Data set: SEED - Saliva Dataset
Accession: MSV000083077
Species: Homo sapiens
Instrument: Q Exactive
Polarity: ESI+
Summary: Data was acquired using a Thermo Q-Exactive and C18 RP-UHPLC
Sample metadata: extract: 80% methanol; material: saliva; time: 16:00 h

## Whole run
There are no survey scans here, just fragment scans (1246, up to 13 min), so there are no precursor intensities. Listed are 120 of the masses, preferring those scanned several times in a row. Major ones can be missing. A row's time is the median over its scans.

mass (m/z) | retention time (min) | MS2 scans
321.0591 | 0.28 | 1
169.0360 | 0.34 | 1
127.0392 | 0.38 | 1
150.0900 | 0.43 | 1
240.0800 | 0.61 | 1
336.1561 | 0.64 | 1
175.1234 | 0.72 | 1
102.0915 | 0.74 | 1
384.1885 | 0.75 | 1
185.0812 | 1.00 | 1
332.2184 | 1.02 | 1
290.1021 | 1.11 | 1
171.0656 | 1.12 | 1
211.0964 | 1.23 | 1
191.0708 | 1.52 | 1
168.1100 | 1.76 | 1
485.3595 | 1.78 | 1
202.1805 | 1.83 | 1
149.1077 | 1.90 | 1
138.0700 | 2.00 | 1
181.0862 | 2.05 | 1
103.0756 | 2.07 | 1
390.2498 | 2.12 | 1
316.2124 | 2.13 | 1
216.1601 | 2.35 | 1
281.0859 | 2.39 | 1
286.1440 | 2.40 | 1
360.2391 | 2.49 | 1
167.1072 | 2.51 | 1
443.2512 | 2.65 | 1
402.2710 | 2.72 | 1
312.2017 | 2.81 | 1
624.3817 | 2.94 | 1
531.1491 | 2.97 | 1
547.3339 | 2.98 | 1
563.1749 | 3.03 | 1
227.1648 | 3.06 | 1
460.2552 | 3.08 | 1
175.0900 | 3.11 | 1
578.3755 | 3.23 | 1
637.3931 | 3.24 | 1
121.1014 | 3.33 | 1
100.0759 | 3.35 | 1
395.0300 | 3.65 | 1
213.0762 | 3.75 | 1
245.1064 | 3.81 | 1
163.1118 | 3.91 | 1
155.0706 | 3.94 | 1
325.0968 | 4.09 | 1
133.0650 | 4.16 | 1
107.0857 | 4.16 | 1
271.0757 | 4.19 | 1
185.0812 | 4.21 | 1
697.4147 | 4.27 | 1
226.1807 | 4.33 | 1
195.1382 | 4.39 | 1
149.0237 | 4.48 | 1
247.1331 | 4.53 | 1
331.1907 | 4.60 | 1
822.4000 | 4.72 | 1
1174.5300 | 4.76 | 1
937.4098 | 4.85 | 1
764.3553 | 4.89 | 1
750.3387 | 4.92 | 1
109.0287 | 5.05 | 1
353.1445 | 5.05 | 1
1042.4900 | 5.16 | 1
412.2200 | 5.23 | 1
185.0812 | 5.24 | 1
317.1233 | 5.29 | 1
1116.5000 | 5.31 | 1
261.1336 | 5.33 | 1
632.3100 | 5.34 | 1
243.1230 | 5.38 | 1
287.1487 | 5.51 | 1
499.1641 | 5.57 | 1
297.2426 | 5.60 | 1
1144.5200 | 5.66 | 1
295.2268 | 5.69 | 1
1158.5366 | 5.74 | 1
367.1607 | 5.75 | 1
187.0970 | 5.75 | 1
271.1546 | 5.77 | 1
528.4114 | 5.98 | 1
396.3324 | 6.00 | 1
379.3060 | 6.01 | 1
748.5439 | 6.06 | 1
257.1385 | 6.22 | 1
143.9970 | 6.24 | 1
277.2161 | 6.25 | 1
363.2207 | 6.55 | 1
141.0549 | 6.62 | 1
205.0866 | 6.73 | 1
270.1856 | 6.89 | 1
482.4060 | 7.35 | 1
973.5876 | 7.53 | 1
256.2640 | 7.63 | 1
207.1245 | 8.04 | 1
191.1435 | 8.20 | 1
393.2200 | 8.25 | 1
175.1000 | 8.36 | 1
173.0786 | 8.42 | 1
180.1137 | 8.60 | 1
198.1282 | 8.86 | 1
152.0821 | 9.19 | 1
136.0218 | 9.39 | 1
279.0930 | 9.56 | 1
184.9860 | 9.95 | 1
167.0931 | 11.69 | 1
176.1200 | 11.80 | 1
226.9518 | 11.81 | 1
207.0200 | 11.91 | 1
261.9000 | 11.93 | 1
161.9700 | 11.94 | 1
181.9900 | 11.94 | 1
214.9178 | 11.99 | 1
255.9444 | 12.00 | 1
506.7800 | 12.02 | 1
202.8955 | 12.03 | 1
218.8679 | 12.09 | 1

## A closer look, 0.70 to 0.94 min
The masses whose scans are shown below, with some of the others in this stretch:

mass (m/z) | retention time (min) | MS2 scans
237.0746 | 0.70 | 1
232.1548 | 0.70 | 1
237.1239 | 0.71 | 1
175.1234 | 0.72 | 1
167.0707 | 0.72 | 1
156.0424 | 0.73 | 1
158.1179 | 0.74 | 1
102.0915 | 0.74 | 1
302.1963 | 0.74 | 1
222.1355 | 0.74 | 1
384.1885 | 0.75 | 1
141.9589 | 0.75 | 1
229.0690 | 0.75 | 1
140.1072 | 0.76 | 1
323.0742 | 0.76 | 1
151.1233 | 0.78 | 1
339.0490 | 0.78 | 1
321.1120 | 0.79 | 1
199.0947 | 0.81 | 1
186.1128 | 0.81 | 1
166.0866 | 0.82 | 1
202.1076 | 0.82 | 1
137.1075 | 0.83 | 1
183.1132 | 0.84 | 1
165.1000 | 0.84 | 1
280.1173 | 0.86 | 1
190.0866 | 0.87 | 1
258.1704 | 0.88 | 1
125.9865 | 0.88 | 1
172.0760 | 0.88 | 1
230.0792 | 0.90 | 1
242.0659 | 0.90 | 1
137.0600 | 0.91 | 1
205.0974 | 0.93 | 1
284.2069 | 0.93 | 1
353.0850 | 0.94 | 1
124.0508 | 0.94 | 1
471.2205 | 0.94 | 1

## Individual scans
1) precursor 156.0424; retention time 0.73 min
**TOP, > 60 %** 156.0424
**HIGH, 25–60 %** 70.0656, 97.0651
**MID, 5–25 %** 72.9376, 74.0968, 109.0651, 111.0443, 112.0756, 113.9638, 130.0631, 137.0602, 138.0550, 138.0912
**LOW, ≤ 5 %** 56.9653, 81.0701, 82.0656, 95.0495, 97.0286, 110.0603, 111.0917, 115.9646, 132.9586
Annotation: Tentative composition C8H7NNaO+. This ion alone may not settle the call.

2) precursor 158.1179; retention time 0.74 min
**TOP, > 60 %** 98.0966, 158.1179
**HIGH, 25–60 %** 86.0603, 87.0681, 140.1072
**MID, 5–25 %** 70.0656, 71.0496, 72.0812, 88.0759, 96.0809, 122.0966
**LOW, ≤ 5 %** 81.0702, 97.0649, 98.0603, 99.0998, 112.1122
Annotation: C8H16NO2+; most likely C8H15NO2 as [M+H]+. No structure assigned. (p = 0.76).
Peak formulas, by exact mass: m/z 70.0656 C4H8N+ | m/z 71.0496 C4H7O+ | m/z 72.0812 C4H10N+ | m/z 86.0603 C4H8NO+ | m/z 88.0759 C4H10NO+ | m/z 96.0809 C6H10N+ | m/z 98.0966 C6H12N+ | m/z 122.0966 C8H12N+ | m/z 140.1072 C8H14NO+ | m/z 158.1179 C8H16NO2+ precursor

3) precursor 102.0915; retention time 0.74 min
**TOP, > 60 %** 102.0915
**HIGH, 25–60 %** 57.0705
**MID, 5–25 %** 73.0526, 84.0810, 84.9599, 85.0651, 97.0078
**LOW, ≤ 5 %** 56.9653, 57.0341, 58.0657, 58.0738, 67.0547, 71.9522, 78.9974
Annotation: Composition C5H12NO+; not identified further. Possibly formed in the source. (p = 1.00).
Peak formulas, by exact mass: m/z 57.0341 C3H5O+ | m/z 57.0705 C4H9+ | m/z 67.0547 C5H7+ | m/z 84.0810 C5H10N+ | m/z 85.0651 C5H9O+ | m/z 102.0915 C5H12NO+ precursor

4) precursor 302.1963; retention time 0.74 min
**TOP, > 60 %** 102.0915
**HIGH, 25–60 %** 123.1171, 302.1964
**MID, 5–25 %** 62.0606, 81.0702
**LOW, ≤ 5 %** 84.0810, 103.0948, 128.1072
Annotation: Tentatively CC1(C)CC(OC(=O)CCC(=O)O)CC(C)(C)N1CCO (C15H27NO5, [M+H]+). (p = 0.66).
Possible structures for C15H27NO5 [M+H]+ (probability): CC1(C)CC(OC(=O)CCC(=O)O)CC(C)(C)N1CCO, p=66% | CC1(C)CC(O)CC(C)(C)N1CCOC(=O)CCC(=O)O, p=5% | CCON1C(C)(C)CC(OC(=O)CCC(=O)O)CC1(C)C, p=4% | CC(O)N1C(C)(C)CC(OC(=O)CCC(=O)O)CC1(C)C, p=3% | something else, p=22%
Peak formulas, by exact mass: m/z 62.0606 C2H8NO+ | m/z 81.0702 C6H9+ | m/z 102.0915 C5H12NO+ | m/z 123.1171 C9H15+ | m/z 302.1964 C15H28NO5+ precursor

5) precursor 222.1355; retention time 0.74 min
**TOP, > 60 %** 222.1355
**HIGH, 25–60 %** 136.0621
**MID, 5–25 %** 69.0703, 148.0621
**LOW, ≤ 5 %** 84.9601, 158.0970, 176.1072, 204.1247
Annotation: Composition C10H16N5O+; not identified further. (p = 1.00). Likely class: Imidazopyrimidines.
Peak formulas, by exact mass: m/z 69.0703 C5H9+ | m/z 136.0621 C5H6N5+ | m/z 148.0621 C6H6N5+ | m/z 204.1247 C10H14N5+ | m/z 222.1355 C10H16N5O+ precursor

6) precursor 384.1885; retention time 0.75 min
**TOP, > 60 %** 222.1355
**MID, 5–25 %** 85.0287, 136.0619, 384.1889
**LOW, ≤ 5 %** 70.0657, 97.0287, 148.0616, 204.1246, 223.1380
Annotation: C16H26N5O6+; most likely C16H25N5O6 as [M+H]+. No structure assigned. (p = 0.99).
Possible structures for C16H25N5O6 [M+H]+ (probability): Dihydrozeatin O-Glucoside, CC(CCNc1ncnc2[nH]cnc12)COC1OC(CO)C(O)C(O)C1O, p=22% | Dihydrozeatin-9-glucoside, CC(CO)CCNc1ncnc2c1ncn2C1OC(CO)C(O)C(O)C1O, p=20% | dihydrozeatin-7-N-glucose, CC(CO)CCNc1ncnc2ncn(C3OC(CO)C(O)C(O)C3O)c12, p=19% | something else, p=39%
Peak formulas, by exact mass: m/z 85.0287 C4H5O2+ | m/z 136.0619 C5H6N5+ | m/z 204.1246 C10H14N5+ | m/z 222.1355 C10H16N5O+ | m/z 384.1889 C16H26N5O6+ precursor

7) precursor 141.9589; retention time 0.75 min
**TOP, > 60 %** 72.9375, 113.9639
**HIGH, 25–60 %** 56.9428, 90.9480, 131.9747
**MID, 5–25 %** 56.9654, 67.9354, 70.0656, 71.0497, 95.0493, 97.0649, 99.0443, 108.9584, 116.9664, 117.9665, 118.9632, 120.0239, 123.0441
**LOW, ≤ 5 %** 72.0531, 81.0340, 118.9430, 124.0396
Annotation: Likely inorganic or metal-containing ion. (p = 0.80)

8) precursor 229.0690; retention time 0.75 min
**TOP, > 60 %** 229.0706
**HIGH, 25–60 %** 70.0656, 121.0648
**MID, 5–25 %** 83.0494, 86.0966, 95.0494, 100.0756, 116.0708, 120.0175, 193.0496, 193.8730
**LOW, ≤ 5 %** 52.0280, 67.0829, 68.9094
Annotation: By mass alone: 95.0494 C6H7O+, 83.0494 C5H7O+, 70.0656 C4H8N+.

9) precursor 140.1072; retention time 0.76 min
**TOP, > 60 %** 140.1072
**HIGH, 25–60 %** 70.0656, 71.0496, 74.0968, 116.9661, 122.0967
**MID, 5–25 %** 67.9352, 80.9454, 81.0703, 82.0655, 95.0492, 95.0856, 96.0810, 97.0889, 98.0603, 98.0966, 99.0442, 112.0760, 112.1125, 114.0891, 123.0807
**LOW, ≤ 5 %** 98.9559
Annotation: Appears at about the same time as scan 2, and the two masses fit one molecule, C8H15NO2, as [M+H]+ there and [M+H-H2O]+ here. That would make the ion C8H14NO+.
Peak formulas, by exact mass: m/z 70.0656 C4H8N+ | m/z 71.0496 C4H7O+ | m/z 74.0968 C4H12N+ | m/z 81.0703 C6H9+ | m/z 82.0655 C5H8N+ | m/z 95.0492 C6H7O+ | m/z 95.0856 C7H11+ | m/z 96.0810 C6H10N+ | m/z 98.0603 C5H8NO+ | m/z 98.0966 C6H12N+ | m/z 112.0760 C6H10NO+ | m/z 112.1125 C7H14N+ | m/z 122.0967 C8H12N+ | m/z 123.0807 C8H11O+ | m/z 140.1072 C8H14NO+ precursor

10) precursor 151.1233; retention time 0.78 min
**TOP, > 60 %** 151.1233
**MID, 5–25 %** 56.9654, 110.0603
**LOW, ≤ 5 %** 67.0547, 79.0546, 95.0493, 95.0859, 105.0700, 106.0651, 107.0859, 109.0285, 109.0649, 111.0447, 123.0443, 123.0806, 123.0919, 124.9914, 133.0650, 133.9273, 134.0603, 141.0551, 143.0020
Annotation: Tentative composition C9H15N2+.

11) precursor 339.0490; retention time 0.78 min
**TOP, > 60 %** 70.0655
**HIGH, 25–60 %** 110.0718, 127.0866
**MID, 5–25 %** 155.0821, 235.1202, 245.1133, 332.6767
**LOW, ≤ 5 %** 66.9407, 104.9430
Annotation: By mass alone: 155.0821 C7H11N2O2+, 70.0655 C4H8N+.

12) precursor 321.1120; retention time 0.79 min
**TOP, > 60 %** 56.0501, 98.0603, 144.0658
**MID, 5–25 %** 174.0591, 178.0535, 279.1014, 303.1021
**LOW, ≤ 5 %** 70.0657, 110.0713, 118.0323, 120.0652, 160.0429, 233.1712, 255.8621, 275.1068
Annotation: C12H21N2O6S+; most likely C12H20N2O6S as [M+H]+. No structure assigned. (p = 0.98). Likely class: Carboxylic acids and derivatives.
Possible structures for C12H20N2O6S [M+H]+ (probability): CC(O)=NC(CCSCCC(N=C(C)O)C(=O)O)C(=O)O (in silico), p=14% | something else, p=86%
Peak formulas, by exact mass: m/z 56.0501 C3H6N+ | m/z 98.0603 C5H8NO+ | m/z 118.0323 C4H8NOS+ | m/z 144.0658 C6H10NO3+ | m/z 160.0429 C6H10NO2S+ | m/z 174.0591 C7H12NO2S+ | m/z 178.0535 C6H12NO3S+ | m/z 275.1068 C11H19N2O4S+ | m/z 279.1014 C10H19N2O5S+ | m/z 303.1021 C12H19N2O5S+

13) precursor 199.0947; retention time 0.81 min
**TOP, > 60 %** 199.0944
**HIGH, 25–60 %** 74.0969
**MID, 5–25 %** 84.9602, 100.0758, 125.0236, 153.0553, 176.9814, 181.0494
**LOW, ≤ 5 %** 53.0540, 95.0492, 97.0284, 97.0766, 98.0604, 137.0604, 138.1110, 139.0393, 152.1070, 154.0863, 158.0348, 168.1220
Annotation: Tentative composition C8H16NaO4+. This ion alone may not settle the call.

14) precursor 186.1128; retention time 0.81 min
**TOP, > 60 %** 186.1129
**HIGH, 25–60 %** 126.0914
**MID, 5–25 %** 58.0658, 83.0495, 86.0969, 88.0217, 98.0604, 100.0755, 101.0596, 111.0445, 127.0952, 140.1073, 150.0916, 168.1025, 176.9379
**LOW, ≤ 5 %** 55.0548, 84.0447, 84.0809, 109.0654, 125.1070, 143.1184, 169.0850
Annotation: Composition C9H16NO3+; not identified further. (p = 0.99).
Possible structures for C9H15NO3 [M+H]+ (probability): 6-(cyclopropylamino)-6-oxohexanoic acid, O=C(O)CCCCC(=O)NC1CC1, p=16% | something else, p=84%
Peak formulas, by exact mass: m/z 55.0548 C4H7+ | m/z 58.0658 C3H8N+ | m/z 83.0495 C5H7O+ | m/z 84.0447 C4H6NO+ | m/z 84.0809 C5H10N+ | m/z 86.0969 C5H12N+ | m/z 98.0604 C5H8NO+ | m/z 100.0755 C5H10NO+ | m/z 101.0596 C5H9O2+ | m/z 109.0654 C7H9O+ | m/z 111.0445 C6H7O2+ | m/z 126.0914 C7H12NO+ | m/z 140.1073 C8H14NO+ | m/z 150.0916 C9H12NO+ | m/z 168.1025 C9H14NO2+ | m/z 186.1129 C9H16NO3+ precursor

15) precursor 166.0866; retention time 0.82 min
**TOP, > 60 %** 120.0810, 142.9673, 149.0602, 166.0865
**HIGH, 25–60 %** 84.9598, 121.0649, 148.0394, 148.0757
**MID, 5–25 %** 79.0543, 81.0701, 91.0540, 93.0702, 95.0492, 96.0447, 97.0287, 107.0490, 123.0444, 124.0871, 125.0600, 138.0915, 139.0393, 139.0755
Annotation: Composition C9H12NO2+; not identified further. (p = 1.00).
Peak formulas, by exact mass: m/z 79.0543 C6H7+ | m/z 81.0701 C6H9+ | m/z 91.0540 C7H7+ | m/z 93.0702 C7H9+ | m/z 95.0492 C6H7O+ | m/z 96.0447 C5H6NO+ | m/z 97.0287 C5H5O2+ | m/z 107.0490 C7H7O+ | m/z 120.0810 C8H10N+ | m/z 121.0649 C8H9O+ | m/z 123.0444 C7H7O2+ | m/z 125.0600 C7H9O2+ | m/z 138.0915 C8H12NO+ | m/z 139.0755 C8H11O2+ | m/z 148.0757 C9H10NO+ | m/z 149.0602 C9H9O2+ | m/z 166.0865 C9H12NO2+ precursor

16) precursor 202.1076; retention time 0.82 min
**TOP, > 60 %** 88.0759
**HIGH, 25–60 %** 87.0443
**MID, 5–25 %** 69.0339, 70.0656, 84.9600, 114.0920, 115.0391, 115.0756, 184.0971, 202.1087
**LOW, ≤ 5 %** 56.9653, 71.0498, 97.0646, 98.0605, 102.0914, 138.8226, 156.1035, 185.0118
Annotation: Composition C9H16NO4+; not identified further. (p = 1.00).
Peak formulas, by exact mass: m/z 69.0339 C4H5O+ | m/z 70.0656 C4H8N+ | m/z 87.0443 C4H7O2+ | m/z 88.0759 C4H10NO+ | m/z 97.0646 C6H9O+ | m/z 102.0914 C5H12NO+ | m/z 114.0920 C6H12NO+ | m/z 115.0391 C5H7O3+ | m/z 115.0756 C6H11O2+ | m/z 184.0971 C9H14NO3+ | m/z 202.1087 C9H16NO4+ precursor

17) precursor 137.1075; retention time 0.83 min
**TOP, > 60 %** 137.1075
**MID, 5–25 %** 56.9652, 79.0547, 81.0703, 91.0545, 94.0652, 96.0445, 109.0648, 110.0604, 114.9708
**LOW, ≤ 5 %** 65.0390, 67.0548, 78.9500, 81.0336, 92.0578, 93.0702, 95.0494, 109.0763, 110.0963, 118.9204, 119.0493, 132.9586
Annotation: Tentative composition C8H13N2+.

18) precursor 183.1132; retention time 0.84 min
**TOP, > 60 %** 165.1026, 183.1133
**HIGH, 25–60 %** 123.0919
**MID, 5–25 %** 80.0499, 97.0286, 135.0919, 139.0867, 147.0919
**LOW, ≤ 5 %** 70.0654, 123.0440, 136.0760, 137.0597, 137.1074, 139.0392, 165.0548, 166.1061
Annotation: Composition C9H15N2O2+; not identified further. (p = 0.99).
Peak formulas, by exact mass: m/z 80.0499 C5H6N+ | m/z 97.0286 C5H5O2+ | m/z 123.0919 C7H11N2+ | m/z 135.0919 C8H11N2+ | m/z 139.0867 C7H11N2O+ | m/z 147.0919 C9H11N2+ | m/z 165.1026 C9H13N2O+ | m/z 183.1133 C9H15N2O2+ precursor

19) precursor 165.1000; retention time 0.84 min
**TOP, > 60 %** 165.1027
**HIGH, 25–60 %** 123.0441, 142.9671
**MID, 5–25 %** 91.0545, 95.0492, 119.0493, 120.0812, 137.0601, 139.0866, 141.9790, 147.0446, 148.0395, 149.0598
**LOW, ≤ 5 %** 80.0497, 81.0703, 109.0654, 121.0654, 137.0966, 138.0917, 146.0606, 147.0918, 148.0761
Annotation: C9H13N2O+; most likely C9H12N2O as [M+H]+. No structure assigned.

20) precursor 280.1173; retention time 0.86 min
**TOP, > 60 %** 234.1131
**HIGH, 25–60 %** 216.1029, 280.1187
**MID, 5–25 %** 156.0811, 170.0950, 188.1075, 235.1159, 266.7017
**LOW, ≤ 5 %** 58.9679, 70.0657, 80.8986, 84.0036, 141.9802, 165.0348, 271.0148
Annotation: Tentative composition C14H18NO5+. (p = 0.59).
Possible structures for C14H17NO5 [M+H]+ (probability): O=C(O)C(Cc1ccccc1)N1CC(O)CC1C(=O)O (in silico), p=6% | COc1ccccc1C1CNC(C(=O)O)C1CC(=O)O, p=4% | O=C(O)C1CCCN1C(Cc1ccc(O)cc1)C(=O)O, p=4% | something else, p=86%
Peak formulas, by exact mass: m/z 70.0657 C4H8N+ | m/z 156.0811 C11H10N+ | m/z 188.1075 C12H14NO+ | m/z 216.1029 C13H14NO2+ | m/z 234.1131 C13H16NO3+ | m/z 280.1187 C14H18NO5+ precursor

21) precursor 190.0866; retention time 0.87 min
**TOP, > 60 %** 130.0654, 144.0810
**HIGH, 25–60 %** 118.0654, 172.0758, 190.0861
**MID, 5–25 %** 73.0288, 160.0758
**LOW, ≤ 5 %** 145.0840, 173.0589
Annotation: C11H12NO2+; most likely C11H11NO2 as [M+H]+. No structure assigned. (p = 0.91). Likely class: Indoles and derivatives.
Possible structures for C11H11NO2 [M+H]+ (probability): 2-hydroxy-3-(1H-indol-3-yl)propanal, O=CC(O)Cc1c[nH]c2ccccc12, p=25% | 2-hydroxy-3-(1H-indol-2-yl)propanal, O=CC(O)Cc1cc2ccccc2[nH]1, p=5% | something else, p=70%
Peak formulas, by exact mass: m/z 73.0288 C3H5O2+ | m/z 118.0654 C8H8N+ | m/z 130.0654 C9H8N+ | m/z 144.0810 C10H10N+ | m/z 160.0758 C10H10NO+ | m/z 172.0758 C11H10NO+ | m/z 190.0861 C11H12NO2+ precursor

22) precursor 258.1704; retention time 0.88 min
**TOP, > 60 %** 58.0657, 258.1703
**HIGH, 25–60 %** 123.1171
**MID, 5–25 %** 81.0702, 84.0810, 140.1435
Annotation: C13H24NO4+; most likely C13H23NO4 as [M+H]+. No structure assigned. (p = 0.99).
Possible structures for C13H23NO4 [M+H]+ (probability): 4-oxo-4-(2,2,6,6-tetramethylpiperidin-4-yl)oxybutanoic acid, CC1(C)CC(OC(=O)CCC(=O)O)CC(C)(C)N1, p=39% | COC(=O)CC(=O)OC1CC(C)(C)NC(C)(C)C1, p=7% | something else, p=54%
Peak formulas, by exact mass: m/z 58.0657 C3H8N+ | m/z 81.0702 C6H9+ | m/z 84.0810 C5H10N+ | m/z 123.1171 C9H15+ | m/z 140.1435 C9H18N+ | m/z 258.1703 C13H24NO4+ precursor

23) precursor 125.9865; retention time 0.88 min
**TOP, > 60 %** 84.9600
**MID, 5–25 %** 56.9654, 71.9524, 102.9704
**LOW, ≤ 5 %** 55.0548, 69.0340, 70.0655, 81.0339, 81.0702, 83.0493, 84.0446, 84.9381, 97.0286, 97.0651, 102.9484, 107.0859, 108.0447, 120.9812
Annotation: Reads as calcium adduct ion (CaC3H4NO2+). (p = 0.65)

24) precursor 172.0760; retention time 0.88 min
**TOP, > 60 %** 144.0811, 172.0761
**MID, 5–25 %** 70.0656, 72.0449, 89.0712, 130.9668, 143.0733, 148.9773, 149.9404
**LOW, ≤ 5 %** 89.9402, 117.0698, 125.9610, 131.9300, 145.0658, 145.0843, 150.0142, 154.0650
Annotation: Comes out with scan 21, and the two masses fit one molecule, C11H11NO2, as [M+H]+ there and [M+H-H2O]+ here. The ion is then C11H10NO+.
Peak formulas, by exact mass: m/z 72.0449 C3H6NO+ | m/z 117.0698 C9H9+ | m/z 144.0811 C10H10N+ | m/z 154.0650 C11H8N+ | m/z 172.0761 C11H10NO+ precursor

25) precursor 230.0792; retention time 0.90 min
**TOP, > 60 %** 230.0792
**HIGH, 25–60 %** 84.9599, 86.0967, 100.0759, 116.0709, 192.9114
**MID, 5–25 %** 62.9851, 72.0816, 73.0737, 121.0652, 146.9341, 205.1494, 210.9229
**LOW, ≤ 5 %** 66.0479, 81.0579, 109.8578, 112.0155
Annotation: Tentative composition C11H13NNaO3+. This ion alone may not settle the call.

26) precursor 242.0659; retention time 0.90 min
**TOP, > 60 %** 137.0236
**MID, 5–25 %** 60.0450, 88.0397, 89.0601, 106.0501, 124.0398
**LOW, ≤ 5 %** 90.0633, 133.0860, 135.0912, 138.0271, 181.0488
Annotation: Tentatively N-(2,3-Dihydroxybenzoyl)-serine, O=C(NC(CO)C(=O)O)c1cccc(O)c1O (C10H11NO6, [M+H]+). (p = 0.51). Likely class: Carboxylic acids and derivatives.
Possible structures for C10H11NO6 [M+H]+ (probability): N-(2,3-Dihydroxybenzoyl)-serine, O=C(NC(CO)C(=O)O)c1cccc(O)c1O, p=51% | 2-[(2,4-dihydroxybenzoyl)amino]-3-hydroxypropanoic acid, O=C(NC(CO)C(=O)O)c1ccc(O)cc1O, p=14% | 2-[(2,6-dihydroxybenzoyl)amino]-3-hydroxypropanoic acid, O=C(NC(CO)C(=O)O)c1c(O)cccc1O, p=7% | something else, p=28%
Peak formulas, by exact mass: m/z 60.0450 C2H6NO+ | m/z 88.0397 C3H6NO2+ | m/z 89.0601 C4H9O2+ | m/z 106.0501 C3H8NO3+ | m/z 124.0398 C6H6NO2+ | m/z 137.0236 C7H5O3+

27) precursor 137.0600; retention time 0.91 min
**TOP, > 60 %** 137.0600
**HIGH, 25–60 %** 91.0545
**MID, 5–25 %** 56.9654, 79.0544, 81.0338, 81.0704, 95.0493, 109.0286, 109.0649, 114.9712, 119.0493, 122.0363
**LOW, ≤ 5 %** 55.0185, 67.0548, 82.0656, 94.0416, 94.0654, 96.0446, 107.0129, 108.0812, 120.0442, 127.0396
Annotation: Composition C8H9O2+; not identified further. A better scan would help confirm this. (p = 0.98).
Peak formulas, by exact mass: m/z 55.0185 C3H3O+ | m/z 67.0548 C5H7+ | m/z 79.0544 C6H7+ | m/z 81.0338 C5H5O+ | m/z 81.0704 C6H9+ | m/z 91.0545 C7H7+ | m/z 95.0493 C6H7O+ | m/z 109.0286 C6H5O2+ | m/z 109.0649 C7H9O+ | m/z 119.0493 C8H7O+ | m/z 122.0363 C7H6O2+• | m/z 137.0600 C8H9O2+ precursor

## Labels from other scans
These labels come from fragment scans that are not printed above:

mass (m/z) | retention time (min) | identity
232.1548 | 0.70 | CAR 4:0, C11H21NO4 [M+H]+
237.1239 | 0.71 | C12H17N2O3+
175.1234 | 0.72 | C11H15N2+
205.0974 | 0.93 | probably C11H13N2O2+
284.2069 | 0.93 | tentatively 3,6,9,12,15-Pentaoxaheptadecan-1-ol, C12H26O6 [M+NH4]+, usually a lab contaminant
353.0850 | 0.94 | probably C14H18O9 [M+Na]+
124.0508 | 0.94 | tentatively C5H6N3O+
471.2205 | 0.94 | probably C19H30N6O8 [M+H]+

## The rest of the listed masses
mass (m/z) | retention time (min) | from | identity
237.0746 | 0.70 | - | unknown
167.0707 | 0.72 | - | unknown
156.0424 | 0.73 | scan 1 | tentatively C8H7NNaO+
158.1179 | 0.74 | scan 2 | probably C8H15NO2 [M+H]+
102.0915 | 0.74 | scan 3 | C5H12NO+
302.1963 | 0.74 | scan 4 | tentatively CC1(C)CC(OC(=O)CCC(=O)O)CC(C)(C)N1CCO, C15H27NO5 [M+H]+, usually a lab contaminant
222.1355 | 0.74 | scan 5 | C10H16N5O+
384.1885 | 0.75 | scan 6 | probably C16H25N5O6 [M+H]+
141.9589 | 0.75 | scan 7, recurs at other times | probably an inorganic or metal-containing ion (perhaps background, or a peak's tail)
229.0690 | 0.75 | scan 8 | unknown
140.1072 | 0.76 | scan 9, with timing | probably [M+H-H2O]+ of the molecule that gives 158.1179 (C8H15NO2)
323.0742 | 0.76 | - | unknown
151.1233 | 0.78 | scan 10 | tentatively C9H15N2+
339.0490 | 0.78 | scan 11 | unknown
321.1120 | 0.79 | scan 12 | probably C12H20N2O6S [M+H]+
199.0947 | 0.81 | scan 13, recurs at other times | tentatively C8H16NaO4+ (perhaps background, or a peak's tail)
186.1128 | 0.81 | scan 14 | C9H16NO3+
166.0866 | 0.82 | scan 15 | C9H12NO2+
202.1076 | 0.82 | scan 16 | C9H16NO4+
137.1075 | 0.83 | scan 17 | tentatively C8H13N2+
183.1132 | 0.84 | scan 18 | C9H15N2O2+
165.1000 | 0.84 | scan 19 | probably C9H12N2O [M+H]+
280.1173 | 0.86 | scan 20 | tentatively C14H18NO5+
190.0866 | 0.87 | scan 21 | probably C11H11NO2 [M+H]+
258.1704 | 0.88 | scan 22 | probably C13H23NO4 [M+H]+
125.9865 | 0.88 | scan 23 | probably a calcium adduct ion
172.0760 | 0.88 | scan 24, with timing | probably [M+H-H2O]+ of the molecule that gives 190.0866 (C11H11NO2)
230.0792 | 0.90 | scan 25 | tentatively C11H13NNaO3+
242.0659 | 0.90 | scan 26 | tentatively N-(2,3-Dihydroxybenzoyl)-serine, C10H11NO6 [M+H]+
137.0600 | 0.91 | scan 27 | probably C8H9O2+

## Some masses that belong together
- At 0.74 min, 2 masses probably come from one molecule, C8H15NO2: 158.1179 [M+H]+ and 140.1072 [M+H-H2O]+.
- At 0.87 min, 2 masses probably come from one molecule, C11H11NO2: 190.0866 [M+H]+ and 172.0760 [M+H-H2O]+.